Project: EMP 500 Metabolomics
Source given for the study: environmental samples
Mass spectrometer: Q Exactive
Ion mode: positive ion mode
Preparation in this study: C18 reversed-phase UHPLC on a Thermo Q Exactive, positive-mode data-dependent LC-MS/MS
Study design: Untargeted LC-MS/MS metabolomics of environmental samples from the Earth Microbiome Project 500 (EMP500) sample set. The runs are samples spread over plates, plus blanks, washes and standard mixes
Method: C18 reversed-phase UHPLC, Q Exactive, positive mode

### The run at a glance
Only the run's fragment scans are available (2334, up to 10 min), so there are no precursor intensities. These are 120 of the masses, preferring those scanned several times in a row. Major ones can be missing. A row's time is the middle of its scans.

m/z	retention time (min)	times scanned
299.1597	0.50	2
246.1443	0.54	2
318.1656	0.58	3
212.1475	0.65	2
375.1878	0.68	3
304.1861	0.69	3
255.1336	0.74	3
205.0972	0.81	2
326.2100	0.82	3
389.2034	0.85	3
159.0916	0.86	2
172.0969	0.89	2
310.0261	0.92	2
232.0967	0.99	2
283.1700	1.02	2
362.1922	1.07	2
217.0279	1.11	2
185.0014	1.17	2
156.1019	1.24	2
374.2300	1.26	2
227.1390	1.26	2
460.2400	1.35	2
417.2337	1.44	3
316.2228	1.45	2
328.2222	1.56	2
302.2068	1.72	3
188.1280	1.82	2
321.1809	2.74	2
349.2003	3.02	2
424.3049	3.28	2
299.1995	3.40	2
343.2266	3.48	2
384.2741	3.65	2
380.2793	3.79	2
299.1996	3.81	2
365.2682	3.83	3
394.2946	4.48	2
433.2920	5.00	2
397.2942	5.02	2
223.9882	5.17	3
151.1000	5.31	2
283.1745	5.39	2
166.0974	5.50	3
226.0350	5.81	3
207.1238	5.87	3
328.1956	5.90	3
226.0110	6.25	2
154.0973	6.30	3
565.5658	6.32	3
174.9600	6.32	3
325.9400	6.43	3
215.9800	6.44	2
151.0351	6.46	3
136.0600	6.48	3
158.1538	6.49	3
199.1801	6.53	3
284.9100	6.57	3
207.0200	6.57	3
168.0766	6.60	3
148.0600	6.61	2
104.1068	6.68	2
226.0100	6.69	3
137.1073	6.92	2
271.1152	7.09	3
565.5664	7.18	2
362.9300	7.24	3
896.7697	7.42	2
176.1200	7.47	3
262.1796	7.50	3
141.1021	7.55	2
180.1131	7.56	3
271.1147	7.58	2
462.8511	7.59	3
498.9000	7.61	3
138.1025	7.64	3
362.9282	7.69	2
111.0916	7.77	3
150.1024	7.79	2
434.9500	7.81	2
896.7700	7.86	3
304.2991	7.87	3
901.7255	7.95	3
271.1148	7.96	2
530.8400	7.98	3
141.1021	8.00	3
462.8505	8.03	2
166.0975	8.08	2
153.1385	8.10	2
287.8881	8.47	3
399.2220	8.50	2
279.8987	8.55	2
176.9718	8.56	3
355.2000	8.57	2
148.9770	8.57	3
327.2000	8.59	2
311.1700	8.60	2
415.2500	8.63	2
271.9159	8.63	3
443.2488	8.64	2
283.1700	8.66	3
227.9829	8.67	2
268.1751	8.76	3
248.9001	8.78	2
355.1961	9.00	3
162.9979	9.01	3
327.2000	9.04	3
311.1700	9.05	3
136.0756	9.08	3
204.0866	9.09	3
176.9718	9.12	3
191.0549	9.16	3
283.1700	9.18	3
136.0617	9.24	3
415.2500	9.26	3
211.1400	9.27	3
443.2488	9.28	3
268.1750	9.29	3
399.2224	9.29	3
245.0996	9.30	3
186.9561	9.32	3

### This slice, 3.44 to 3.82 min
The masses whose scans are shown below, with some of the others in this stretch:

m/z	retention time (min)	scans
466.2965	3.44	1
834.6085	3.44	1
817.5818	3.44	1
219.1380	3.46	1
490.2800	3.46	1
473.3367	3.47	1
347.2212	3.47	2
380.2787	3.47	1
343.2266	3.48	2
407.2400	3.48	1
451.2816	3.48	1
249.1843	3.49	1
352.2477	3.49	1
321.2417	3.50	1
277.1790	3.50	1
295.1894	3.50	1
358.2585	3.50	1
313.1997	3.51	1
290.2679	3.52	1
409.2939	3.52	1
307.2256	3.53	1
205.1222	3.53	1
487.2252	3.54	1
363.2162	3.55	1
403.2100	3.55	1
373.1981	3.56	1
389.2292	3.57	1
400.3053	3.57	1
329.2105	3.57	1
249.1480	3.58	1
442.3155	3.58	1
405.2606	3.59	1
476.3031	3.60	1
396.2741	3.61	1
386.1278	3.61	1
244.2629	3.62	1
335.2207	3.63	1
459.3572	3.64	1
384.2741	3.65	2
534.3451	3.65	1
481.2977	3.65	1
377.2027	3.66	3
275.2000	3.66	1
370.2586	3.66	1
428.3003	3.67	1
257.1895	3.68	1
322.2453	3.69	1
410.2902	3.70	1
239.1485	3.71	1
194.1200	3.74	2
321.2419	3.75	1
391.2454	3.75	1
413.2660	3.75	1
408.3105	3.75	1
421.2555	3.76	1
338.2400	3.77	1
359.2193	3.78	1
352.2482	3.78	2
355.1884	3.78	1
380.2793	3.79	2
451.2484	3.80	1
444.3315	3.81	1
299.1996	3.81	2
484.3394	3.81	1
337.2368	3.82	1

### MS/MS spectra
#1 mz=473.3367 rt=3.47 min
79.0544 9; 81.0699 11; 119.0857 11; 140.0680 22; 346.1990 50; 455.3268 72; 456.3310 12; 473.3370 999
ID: Ion formula probably C28H45N2O4+. Another ion of the same compound would help confirm this. Estimated probability 0.68.
Peak assignments: 79.0544 C6H7+; 81.0699 C6H9+; 119.0857 C9H11+; 455.3268 C28H43N2O3+; 473.3370 C28H45N2O4+ (precursor)

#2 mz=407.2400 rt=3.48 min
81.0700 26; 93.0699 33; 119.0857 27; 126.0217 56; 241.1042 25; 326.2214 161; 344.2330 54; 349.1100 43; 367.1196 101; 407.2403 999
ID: Composition C21H36NaO6+; not identified further. Estimated probability 0.90.
Peak assignments: 81.0700 C6H9+; 93.0699 C7H9+; 119.0857 C9H11+; 241.1042 C10H18NaO5+; 344.2330 C20H33NaO3+•; 407.2403 C21H36NaO6+ (precursor)

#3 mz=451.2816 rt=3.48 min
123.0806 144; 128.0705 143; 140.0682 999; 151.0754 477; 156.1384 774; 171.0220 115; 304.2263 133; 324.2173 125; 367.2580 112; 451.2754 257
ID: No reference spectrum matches. No confident formula. Low-mass fragments fit 156.1384 C9H18NO+, 123.0806 C8H11O+.

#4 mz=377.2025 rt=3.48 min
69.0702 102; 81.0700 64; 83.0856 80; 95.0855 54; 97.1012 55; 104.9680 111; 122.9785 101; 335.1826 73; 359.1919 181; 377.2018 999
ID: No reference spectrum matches. No confident formula. Mass differences fit H2O to 359.1919. Low-mass fragments fit 97.1012 C7H13+, 95.0855 C7H11+, 83.0856 C6H11+, 81.0700 C6H9+, 69.0702 C5H9+.

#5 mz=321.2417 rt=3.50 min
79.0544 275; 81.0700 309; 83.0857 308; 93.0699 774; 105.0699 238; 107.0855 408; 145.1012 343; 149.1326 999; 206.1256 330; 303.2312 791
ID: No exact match. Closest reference: FA 20:3 ([M+H-H2O]+ 289.2526), shifted by +31.9898 (+O2). That gives C20H33O3+. The link is tentative.
Peak assignments: 79.0544 C6H7+; 81.0700 C6H9+; 83.0857 C6H11+; 93.0699 C7H9+; 105.0699 C8H9+; 107.0855 C8H11+; 145.1012 C11H13+; 149.1326 C11H17+; 303.2312 C20H31O2+

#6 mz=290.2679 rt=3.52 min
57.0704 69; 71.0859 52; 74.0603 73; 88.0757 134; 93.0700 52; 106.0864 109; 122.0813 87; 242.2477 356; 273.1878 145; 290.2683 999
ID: Ion formula probably C16H36NO3+. Estimated probability 0.68.
Peak assignments: 57.0704 C4H9+; 71.0859 C5H11+; 74.0603 C3H8NO+; 88.0757 C4H10NO+; 93.0700 C7H9+; 106.0864 C4H12NO2+; 122.0813 C4H12NO3+; 242.2477 C15H32NO+; 290.2683 C16H36NO3+ (precursor)
Chance of each structure for C16H32O3 [M+NH4]+: 16-hydroxypalmitic acid, O=C(O)CCCCCCCCCCCCCCCO: 0.10; hydroxyhexadecanoate, CCCCCCCCCCCCCCC(O)C(=O)O: 0.03; not listed: 0.87

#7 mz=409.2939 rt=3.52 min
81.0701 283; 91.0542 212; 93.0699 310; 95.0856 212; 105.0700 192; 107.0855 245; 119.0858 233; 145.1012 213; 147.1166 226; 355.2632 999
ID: C24H41O5+; most likely C24H40O5 as [M+H]+. No structure assigned. Estimated probability 0.97. Likely class: Steroids and steroid derivatives.
Peak assignments: 81.0701 C6H9+; 91.0542 C7H7+; 93.0699 C7H9+; 95.0856 C7H11+; 105.0700 C8H9+; 107.0855 C8H11+; 119.0858 C9H11+; 145.1012 C11H13+; 147.1166 C11H15+; 355.2632 C24H35O2+
Chance of each structure for C24H40O5 [M+H]+: 3alpha,11beta,12beta-Trihydroxy-5beta-cholan-24-oic Acid, CC(CCC(=O)O)C1CCC2C3CCC4CC(O)CCC4(C)C3C(O)C(O)C12C: 0.08; 3beta,5alpha,6beta-Trihydroxycholan-24-oic Acid, CC(CCC(=O)O)C1CCC2C3CC(O)C4(O)CC(O)CCC4(C)C3CCC12C: 0.05; not listed: 0.87

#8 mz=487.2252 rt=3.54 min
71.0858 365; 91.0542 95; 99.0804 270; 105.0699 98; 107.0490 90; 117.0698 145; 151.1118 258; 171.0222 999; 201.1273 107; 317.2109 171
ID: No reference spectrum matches. Ranked ion formulas (unconfirmed): C26H35N2O5S+, score 0.49. Low-mass fragments fit 151.1118 C10H15O+, 117.0698 C9H9+, 105.0699 C8H9+, 91.0542 C7H7+, 71.0858 C5H11+.

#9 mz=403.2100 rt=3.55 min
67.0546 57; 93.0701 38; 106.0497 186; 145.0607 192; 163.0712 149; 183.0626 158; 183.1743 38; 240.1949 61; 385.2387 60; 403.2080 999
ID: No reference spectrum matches. No confident formula. Low-mass fragments fit 145.0607 C5H9N2O3+, 106.0497 C3H8NO3+, 93.0701 C7H9+, 67.0546 C5H7+.

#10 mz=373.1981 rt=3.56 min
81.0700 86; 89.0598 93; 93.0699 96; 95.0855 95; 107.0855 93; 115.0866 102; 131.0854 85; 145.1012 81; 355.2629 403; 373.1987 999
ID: Ion formula probably C22H29O5+. This scan alone may not settle the call. Estimated probability 0.60.
Peak assignments: 81.0700 C6H9+; 93.0699 C7H9+; 95.0855 C7H11+; 107.0855 C8H11+; 131.0854 C10H11+; 145.1012 C11H13+; 373.1987 C22H29O5+ (precursor)

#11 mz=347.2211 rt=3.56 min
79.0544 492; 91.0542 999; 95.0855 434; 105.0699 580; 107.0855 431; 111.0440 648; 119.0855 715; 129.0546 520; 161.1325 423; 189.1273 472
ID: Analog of Tibolone (C#CC1(O)CCC2C3C(C)CC4=C(CCC(=O)C4)C3CCC21C); mass difference +34.0055, +H2O2. Likely C21H30O4, observed as [M+H]+. The formula is firmer than the structure.
Peak assignments: 79.0544 C6H7+; 91.0542 C7H7+; 95.0855 C7H11+; 105.0699 C8H9+; 107.0855 C8H11+; 111.0440 C6H7O2+; 119.0855 C9H11+; 129.0546 C6H9O3+

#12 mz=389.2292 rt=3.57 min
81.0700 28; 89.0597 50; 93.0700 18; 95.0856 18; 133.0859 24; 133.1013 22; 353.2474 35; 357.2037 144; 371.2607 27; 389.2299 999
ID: C21H34NaO5+; most likely C21H34O5 as [M+Na]+. No structure assigned. Estimated probability 0.99.
Peak assignments: 81.0700 C6H9+; 93.0700 C7H9+; 95.0856 C7H11+; 133.1013 C10H13+; 357.2037 C20H30NaO4+; 389.2299 C21H34NaO5+ (precursor)

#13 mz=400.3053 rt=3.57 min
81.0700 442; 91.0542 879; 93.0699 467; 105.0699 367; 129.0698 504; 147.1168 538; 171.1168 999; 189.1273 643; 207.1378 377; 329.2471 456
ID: C22H42NO5+; most likely C22H38O5 as [M+NH4]+. No structure assigned. Estimated probability 0.96.
Peak assignments: 81.0700 C6H9+; 91.0542 C7H7+; 93.0699 C7H9+; 105.0699 C8H9+; 129.0698 C10H9+; 147.1168 C11H15+; 171.1168 C13H15+; 189.1273 C13H17O+; 207.1378 C13H19O2+; 329.2471 C22H33O2+
Chance of each structure for C22H38O5 [M+NH4]+: C=CC(O)(CC=CC1C(O)CC(O)C1CCCCCCC(=O)O)CCCC: 0.07; 1a,1b-dihomo Prostaglandin E1, CCCCCC(O)C=CC1C(O)CC(=O)C1CCCCCCCCC(=O)O: 0.05; misoprostol, CCCCC(C)(O)CC=CC1C(O)CC(=O)C1CCCCCCC(=O)OC: 0.05; CCCCCC(O)C(O)C=CC1CCC(=O)C1CCCCCCC(=O)CO: 0.03; not listed: 0.80

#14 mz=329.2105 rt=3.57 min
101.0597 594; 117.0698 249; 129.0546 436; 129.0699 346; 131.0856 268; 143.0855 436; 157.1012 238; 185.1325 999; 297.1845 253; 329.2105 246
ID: Tentatively the lipid FA 20:7;O methyl ester (C21H28O3, [M+H]+). Estimated probability 0.52.
Peak assignments: 101.0597 C5H9O2+; 117.0698 C9H9+; 129.0546 C6H9O3+; 129.0699 C10H9+; 131.0856 C10H11+; 143.0855 C11H11+; 157.1012 C12H13+; 185.1325 C14H17+; 297.1845 C20H25O2+; 329.2105 C21H29O3+ (precursor)

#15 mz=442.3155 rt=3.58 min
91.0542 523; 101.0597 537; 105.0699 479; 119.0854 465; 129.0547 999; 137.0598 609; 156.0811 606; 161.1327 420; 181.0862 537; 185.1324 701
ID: Composition C24H44NO6+; not identified further. Estimated probability 0.92.
Peak assignments: 91.0542 C7H7+; 101.0597 C5H9O2+; 105.0699 C8H9+; 119.0854 C9H11+; 129.0547 C6H9O3+; 137.0598 C8H9O2+; 156.0811 C11H10N+; 161.1327 C12H17+; 181.0862 C10H13O3+; 185.1324 C14H17+

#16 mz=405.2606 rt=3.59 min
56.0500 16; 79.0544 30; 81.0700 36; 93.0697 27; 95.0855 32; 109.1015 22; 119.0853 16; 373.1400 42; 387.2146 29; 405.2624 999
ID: Comes out with scan 13, and the two masses fit one molecule, C22H38O5, as [M+NH4]+ there and [M+Na]+ here. So this ion is probably C22H38NaO5+.
Peak assignments: 79.0544 C6H7+; 81.0700 C6H9+; 93.0697 C7H9+; 95.0855 C7H11+; 109.1015 C8H13+; 119.0853 C9H11+; 405.2624 C22H38NaO5+ (precursor)

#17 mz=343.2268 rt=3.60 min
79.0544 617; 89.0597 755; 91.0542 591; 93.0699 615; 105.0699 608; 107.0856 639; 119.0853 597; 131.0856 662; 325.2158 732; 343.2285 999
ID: Composition C22H31O3+; not identified further. Estimated probability 1.00.
Peak assignments: 79.0544 C6H7+; 91.0542 C7H7+; 93.0699 C7H9+; 105.0699 C8H9+; 107.0856 C8H11+; 119.0853 C9H11+; 131.0856 C10H11+; 325.2158 C22H29O2+; 343.2285 C22H31O3+ (precursor)

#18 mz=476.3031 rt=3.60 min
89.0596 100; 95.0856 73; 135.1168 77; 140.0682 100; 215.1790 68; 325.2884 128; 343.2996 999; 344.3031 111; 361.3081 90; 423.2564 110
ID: Ion formula probably C20H46NO11+. This scan alone may not settle the call. Much of the strong signal is not assigned to this ion.

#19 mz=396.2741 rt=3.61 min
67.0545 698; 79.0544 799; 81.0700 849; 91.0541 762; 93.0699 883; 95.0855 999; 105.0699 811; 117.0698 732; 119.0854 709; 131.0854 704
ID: Composition C22H38NO5+; not identified further. Estimated probability 1.00.
Peak assignments: 67.0545 C5H7+; 79.0544 C6H7+; 81.0700 C6H9+; 91.0541 C7H7+; 93.0699 C7H9+; 95.0855 C7H11+; 105.0699 C8H9+; 117.0698 C9H9+; 119.0854 C9H11+; 131.0854 C10H11+

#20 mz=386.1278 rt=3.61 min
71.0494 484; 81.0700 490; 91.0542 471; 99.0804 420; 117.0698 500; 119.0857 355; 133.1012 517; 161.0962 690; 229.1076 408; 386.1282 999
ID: Ion formula probably C18H20N5O3S+. This scan alone may not settle the call. Estimated probability 0.81.
Peak assignments: 71.0494 C4H7O+; 81.0700 C6H9+; 91.0542 C7H7+; 99.0804 C6H11O+; 117.0698 C9H9+; 119.0857 C9H11+; 133.1012 C10H13+; 161.0962 C11H13O+; 229.1076 C12H13N4O+; 386.1282 C18H20N5O3S+ (precursor)

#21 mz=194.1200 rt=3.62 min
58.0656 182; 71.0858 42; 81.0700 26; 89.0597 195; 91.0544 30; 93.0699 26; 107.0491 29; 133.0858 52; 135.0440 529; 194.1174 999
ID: C11H16NO2+; most likely C11H15NO2 as [M+H]+. No structure assigned. Estimated probability 0.80.
Peak assignments: 58.0656 C3H8N+; 71.0858 C5H11+; 81.0700 C6H9+; 91.0544 C7H7+; 93.0699 C7H9+; 107.0491 C7H7O+; 135.0440 C8H7O2+; 194.1174 C11H16NO2+ (precursor)
Chance of each structure for C11H15NO2 [M+H]+: Butyl 4-aminobenzoate, CCCCOC(=O)c1ccc(N)cc1: 0.20; pentyl pyridine-4-carboxylate, CCCCCOC(=O)c1ccncc1: 0.04; not listed: 0.76

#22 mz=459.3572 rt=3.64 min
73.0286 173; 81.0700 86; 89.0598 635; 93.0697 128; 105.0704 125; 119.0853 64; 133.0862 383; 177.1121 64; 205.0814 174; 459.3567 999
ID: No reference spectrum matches. No confident formula. Low-mass fragments fit 133.0862 C6H13O3+, 119.0853 C9H11+, 105.0704 C8H9+, 93.0697 C7H9+, 89.0598 C4H9O2+, 81.0700 C6H9+, 73.0286 C3H5O2+.

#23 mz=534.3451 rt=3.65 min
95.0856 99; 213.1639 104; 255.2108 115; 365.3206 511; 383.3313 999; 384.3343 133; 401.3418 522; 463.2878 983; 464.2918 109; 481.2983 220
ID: C27H52NO7S+; most likely C27H48O7S as [M+NH4]+. No structure assigned.

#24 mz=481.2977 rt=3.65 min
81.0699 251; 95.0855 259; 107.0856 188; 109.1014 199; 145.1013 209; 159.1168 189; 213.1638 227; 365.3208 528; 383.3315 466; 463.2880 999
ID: Elutes with scan 23, and the two masses fit one molecule, C27H48O7S, as [M+NH4]+ there and [M+H-2H2O]+ here. That would make the ion C27H45O5S+.
Peak assignments: 81.0699 C6H9+; 95.0855 C7H11+; 107.0856 C8H11+; 109.1014 C8H13+; 145.1013 C11H13+; 159.1168 C12H15+; 213.1638 C16H21+; 383.3315 C27H43O+; 463.2880 C27H43O4S+
Chance of each structure for C27H48O7S [M+H-2H2O]+: CC(CCCC(C)C1CCC2C3C(O)CC4CC(O)CCC4(C)C3CC(O)C12C)COS(=O)(=O)O (in silico): 0.10; not listed: 0.90

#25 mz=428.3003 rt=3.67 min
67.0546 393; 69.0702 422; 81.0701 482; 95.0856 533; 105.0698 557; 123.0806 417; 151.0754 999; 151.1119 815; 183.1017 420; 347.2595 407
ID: C23H42NO6+; most likely C23H38O6 as [M+NH4]+. No structure assigned. Estimated probability 0.84.
Peak assignments: 67.0546 C5H7+; 69.0702 C5H9+; 81.0701 C6H9+; 95.0856 C7H11+; 105.0698 C8H9+; 123.0806 C8H11O+; 151.0754 C9H11O2+; 151.1119 C10H15O+; 183.1017 C10H15O3+; 347.2595 C22H35O3+

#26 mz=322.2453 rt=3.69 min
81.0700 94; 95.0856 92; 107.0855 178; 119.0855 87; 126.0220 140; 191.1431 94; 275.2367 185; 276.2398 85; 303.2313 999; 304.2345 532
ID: C20H33O3+; most likely C20H32O3 as [M+H]+. No structure assigned. What was isolated is the M+1 isotope of that ion. Estimated probability 0.91.

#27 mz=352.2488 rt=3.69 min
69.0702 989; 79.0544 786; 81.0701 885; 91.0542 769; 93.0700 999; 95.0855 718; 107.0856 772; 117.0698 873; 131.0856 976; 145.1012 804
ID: Composition C20H34NO4+; not identified further. Estimated probability 0.99.
Peak assignments: 69.0702 C5H9+; 79.0544 C6H7+; 81.0701 C6H9+; 91.0542 C7H7+; 93.0700 C7H9+; 95.0855 C7H11+; 107.0856 C8H11+; 117.0698 C9H9+; 131.0856 C10H11+; 145.1012 C11H13+

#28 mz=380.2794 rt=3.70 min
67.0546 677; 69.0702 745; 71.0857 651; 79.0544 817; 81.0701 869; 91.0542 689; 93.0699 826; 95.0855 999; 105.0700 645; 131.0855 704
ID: Composition C22H38NO4+; not identified further. Estimated probability 1.00.
Peak assignments: 67.0546 C5H7+; 69.0702 C5H9+; 71.0857 C5H11+; 79.0544 C6H7+; 81.0701 C6H9+; 91.0542 C7H7+; 93.0699 C7H9+; 95.0855 C7H11+; 105.0700 C8H9+; 131.0855 C10H11+

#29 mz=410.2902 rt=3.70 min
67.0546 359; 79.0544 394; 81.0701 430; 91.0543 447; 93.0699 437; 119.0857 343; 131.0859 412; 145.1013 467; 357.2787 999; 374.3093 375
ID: Ion formula probably C23H40NO5+. Estimated probability 0.68.
Peak assignments: 67.0546 C5H7+; 79.0544 C6H7+; 81.0701 C6H9+; 91.0543 C7H7+; 93.0699 C7H9+; 119.0857 C9H11+; 131.0859 C10H11+; 145.1013 C11H13+

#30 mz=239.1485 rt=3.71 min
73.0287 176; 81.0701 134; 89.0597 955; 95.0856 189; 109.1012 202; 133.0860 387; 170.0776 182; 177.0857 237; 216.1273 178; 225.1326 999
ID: Ion formula probably C10H23O6+. Estimated probability 0.60.
Peak assignments: 73.0287 C3H5O2+; 81.0701 C6H9+; 89.0597 C4H9O2+; 95.0856 C7H11+; 109.1012 C8H13+; 133.0860 C6H13O3+; 225.1326 C9H21O6+
Chance of each structure for C10H22O6 [M+H]+: pentaethylene glycol, OCCOCCOCCOCCOCCO: 0.42; not listed: 0.58

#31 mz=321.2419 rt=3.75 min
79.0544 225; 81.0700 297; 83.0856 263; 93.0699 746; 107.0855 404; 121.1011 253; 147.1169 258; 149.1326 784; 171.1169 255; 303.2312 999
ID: C20H33O3+; most likely C20H32O3 as [M+H]+. No structure assigned. Estimated probability 0.83.
Peak assignments: 79.0544 C6H7+; 81.0700 C6H9+; 83.0856 C6H11+; 93.0699 C7H9+; 107.0855 C8H11+; 121.1011 C9H13+; 147.1169 C11H15+; 149.1326 C11H17+; 171.1169 C13H15+; 303.2312 C20H31O2+

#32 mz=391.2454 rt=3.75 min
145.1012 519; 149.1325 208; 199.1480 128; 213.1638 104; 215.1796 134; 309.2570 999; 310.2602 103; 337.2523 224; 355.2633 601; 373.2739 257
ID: C21H36NaO5+; most likely C21H36O5 as [M+Na]+. No structure assigned.

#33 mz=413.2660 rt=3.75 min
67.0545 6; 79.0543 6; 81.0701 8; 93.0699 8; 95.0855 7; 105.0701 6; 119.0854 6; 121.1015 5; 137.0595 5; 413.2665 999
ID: Tentatively 3a,7k-chenodeoxy-cholic-acid, CC(CCC(=O)O)C1CCC2C3C(=O)CC4CC(O)CCC4(C)C3CCC12C (C24H38O4, [M+Na]+). Estimated probability 0.52.
Peak assignments: 67.0545 C5H7+; 79.0543 C6H7+; 81.0701 C6H9+; 93.0699 C7H9+; 95.0855 C7H11+; 105.0701 C8H9+; 119.0854 C9H11+; 121.1015 C9H13+; 137.0595 C8H9O2+; 413.2665 C24H38NaO4+ (precursor)
Chance of each structure for C24H38O4 [M+Na]+: 3a,7k-chenodeoxy-cholic-acid, CC(CCC(=O)O)C1CCC2C3C(=O)CC4CC(O)CCC4(C)C3CCC12C: 0.52; not listed: 0.48

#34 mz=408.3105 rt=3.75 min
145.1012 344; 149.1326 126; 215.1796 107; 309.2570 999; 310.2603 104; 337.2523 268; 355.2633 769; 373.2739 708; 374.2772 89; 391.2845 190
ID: Appears at about the same time as scan 33, and together they fit one molecule, C24H38O4, as [M+Na]+ there and [M+NH4]+ here. Without that clue: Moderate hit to 12-Ketolithocholic acid, CC(CCC(=O)O)C1CCC2C3CCC4CC(O)CCC4(C)C3CC(=O)C12C; C24H38O4 as [M+NH4]+. The formula is firmer than the structure. Compound class: Lipids and lipid-like molecules > Steroids and steroid derivatives.
Peak assignments: 145.1012 C11H13+; 149.1326 C11H17+; 215.1796 C16H23+; 309.2570 C23H33+; 337.2523 C24H33O+; 355.2633 C24H35O2+; 373.2739 C24H37O3+; 391.2845 C24H39O4+

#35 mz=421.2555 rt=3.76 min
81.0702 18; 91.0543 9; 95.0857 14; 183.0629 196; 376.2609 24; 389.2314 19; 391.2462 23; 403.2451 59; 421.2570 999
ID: C22H38NaO6+; most likely C22H38O6 as [M+Na]+. No structure assigned. Estimated probability 0.80.
Peak assignments: 81.0702 C6H9+; 91.0543 C7H7+; 95.0857 C7H11+; 183.0629 C7H12NaO4+; 389.2314 C21H34NaO5+; 391.2462 C21H36NaO5+; 403.2451 C22H36NaO5+; 421.2570 C22H38NaO6+ (precursor)

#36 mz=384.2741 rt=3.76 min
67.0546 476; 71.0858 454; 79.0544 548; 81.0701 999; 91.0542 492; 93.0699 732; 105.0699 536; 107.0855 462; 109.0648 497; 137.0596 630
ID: Comes out with scan 12, and together they fit one molecule, C21H34O5, as [M+Na]+ there and [M+NH4]+ here. The ion is then C21H38NO5+.
Peak assignments: 67.0546 C5H7+; 71.0858 C5H11+; 79.0544 C6H7+; 81.0701 C6H9+; 91.0542 C7H7+; 93.0699 C7H9+; 105.0699 C8H9+; 107.0855 C8H11+; 109.0648 C7H9O+; 137.0596 C8H9O2+

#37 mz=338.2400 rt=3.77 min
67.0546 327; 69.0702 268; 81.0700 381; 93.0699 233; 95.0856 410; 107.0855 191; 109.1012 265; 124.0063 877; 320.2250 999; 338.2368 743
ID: Composition C20H33O4+; not identified further. What was isolated is the M+1 isotope of that ion. Estimated probability 0.91.

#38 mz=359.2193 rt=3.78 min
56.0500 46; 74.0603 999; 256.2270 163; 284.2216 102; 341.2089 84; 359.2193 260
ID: Ion formula probably C22H31O4+. This scan alone may not settle the call. Much of the strong signal is not assigned to this ion.

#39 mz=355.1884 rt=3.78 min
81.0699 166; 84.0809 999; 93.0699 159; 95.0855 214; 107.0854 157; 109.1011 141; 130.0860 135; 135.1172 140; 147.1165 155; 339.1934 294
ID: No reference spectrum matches. Ranked ion formulas (unconfirmed): C14H31N2O6S+, score 0.10. Low-mass fragments fit 147.1165 C11H15+, 135.1172 C10H15+, 109.1011 C8H13+, 107.0854 C8H11+, 95.0855 C7H11+, 93.0699 C7H9+, 84.0809 C5H10N+, 81.0699 C6H9+.

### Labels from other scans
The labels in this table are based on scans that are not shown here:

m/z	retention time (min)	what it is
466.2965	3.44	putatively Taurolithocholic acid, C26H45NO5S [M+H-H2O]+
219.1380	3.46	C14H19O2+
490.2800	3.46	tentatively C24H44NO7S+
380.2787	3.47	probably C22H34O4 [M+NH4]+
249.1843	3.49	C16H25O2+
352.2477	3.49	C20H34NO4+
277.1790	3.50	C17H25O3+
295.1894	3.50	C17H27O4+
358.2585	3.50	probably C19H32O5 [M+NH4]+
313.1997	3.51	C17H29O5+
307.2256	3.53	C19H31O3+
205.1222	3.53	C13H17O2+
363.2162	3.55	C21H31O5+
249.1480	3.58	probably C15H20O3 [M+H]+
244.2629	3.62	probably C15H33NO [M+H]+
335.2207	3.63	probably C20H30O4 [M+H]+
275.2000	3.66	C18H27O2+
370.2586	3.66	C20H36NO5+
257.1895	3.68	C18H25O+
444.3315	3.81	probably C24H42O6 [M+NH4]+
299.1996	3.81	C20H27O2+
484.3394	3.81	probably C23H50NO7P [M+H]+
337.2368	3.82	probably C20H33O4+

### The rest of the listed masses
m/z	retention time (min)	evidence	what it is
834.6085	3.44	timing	probably [2M+NH4]+ of the molecule that gives 409.2939 (C24H40O5)
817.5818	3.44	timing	probably [2M+H]+ of the molecule that gives 409.2939 (C24H40O5)
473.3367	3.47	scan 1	tentatively C28H45N2O4+
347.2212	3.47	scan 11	probably C21H30O4 [M+H]+
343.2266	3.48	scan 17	C22H31O3+
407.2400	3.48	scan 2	C21H36NaO6+
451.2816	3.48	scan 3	unlabelled
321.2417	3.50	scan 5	C20H33O3+
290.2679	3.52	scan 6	tentatively C16H36NO3+
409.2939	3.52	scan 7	probably C24H40O5 [M+H]+
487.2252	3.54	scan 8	unlabelled
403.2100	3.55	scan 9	unlabelled
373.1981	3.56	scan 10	tentatively C22H29O5+
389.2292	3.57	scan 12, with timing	probably [M+Na]+ of the molecule that gives 384.2741 (C21H34O5)
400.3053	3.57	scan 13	probably C22H38O5 [M+NH4]+
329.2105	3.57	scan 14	tentatively FA 20:7;O methyl ester, C21H28O3 [M+H]+
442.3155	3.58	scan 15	C24H44NO6+
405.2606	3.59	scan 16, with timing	probably [M+Na]+ of the molecule that gives 400.3053 (C22H38O5)
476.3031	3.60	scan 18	tentatively C20H46NO11+ (the spectrum may be mixed)
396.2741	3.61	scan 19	C22H38NO5+
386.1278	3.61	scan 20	tentatively C18H20N5O3S+
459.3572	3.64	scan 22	unlabelled
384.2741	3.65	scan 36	probably C21H34O5 [M+NH4]+
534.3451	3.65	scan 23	probably C27H48O7S [M+NH4]+
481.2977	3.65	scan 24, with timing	probably [M+H-2H2O]+ of the molecule that gives 534.3451 (C27H48O7S)
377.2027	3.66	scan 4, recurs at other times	unlabelled (perhaps background, or a peak's tail)
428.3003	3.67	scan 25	probably C23H38O6 [M+NH4]+
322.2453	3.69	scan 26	perhaps an isotope peak of C20H33O3+
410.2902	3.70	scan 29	tentatively C23H40NO5+
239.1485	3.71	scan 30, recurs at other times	tentatively C10H23O6+ (perhaps background, or a peak's tail)
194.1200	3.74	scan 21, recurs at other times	probably C11H15NO2 [M+H]+ (perhaps background, or a peak's tail)
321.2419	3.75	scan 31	probably C20H32O3 [M+H]+
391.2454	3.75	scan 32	probably C21H36O5 [M+Na]+
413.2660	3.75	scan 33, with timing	tentatively 3a,7k-chenodeoxy-cholic-acid, C24H38O4 [M+Na]+, though it may just be [M+Na]+ of the molecule that gives 408.3105 (tentatively 12-Ketolithocholic acid or an isomer)
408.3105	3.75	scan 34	tentatively 12-Ketolithocholic acid or an isomer, C24H38O4 [M+NH4]+
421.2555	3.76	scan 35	probably C22H38O6 [M+Na]+
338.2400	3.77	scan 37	perhaps an isotope peak of C20H33O4+
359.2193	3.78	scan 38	tentatively C22H31O4+ (the spectrum may be mixed)
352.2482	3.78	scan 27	C20H34NO4+
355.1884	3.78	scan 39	unlabelled
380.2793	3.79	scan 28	C22H38NO4+
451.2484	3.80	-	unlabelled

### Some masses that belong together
- At 3.52 min, 3 masses probably come from one molecule, C24H40O5: 409.2939 [M+H]+, 817.5818 [2M+H]+ and 834.6085 [2M+NH4]+.
- At 3.57 min, 2 masses probably come from one molecule, C22H38O5: 400.3053 [M+NH4]+ and 405.2606 [M+Na]+.
- At 3.65 min, 2 masses probably come from one molecule, C21H34O5: 384.2741 [M+NH4]+ and 389.2292 [M+Na]+.
- At 3.65 min, 2 masses probably come from one molecule, C27H48O7S: 534.3451 [M+NH4]+ and 481.2977 [M+H-2H2O]+.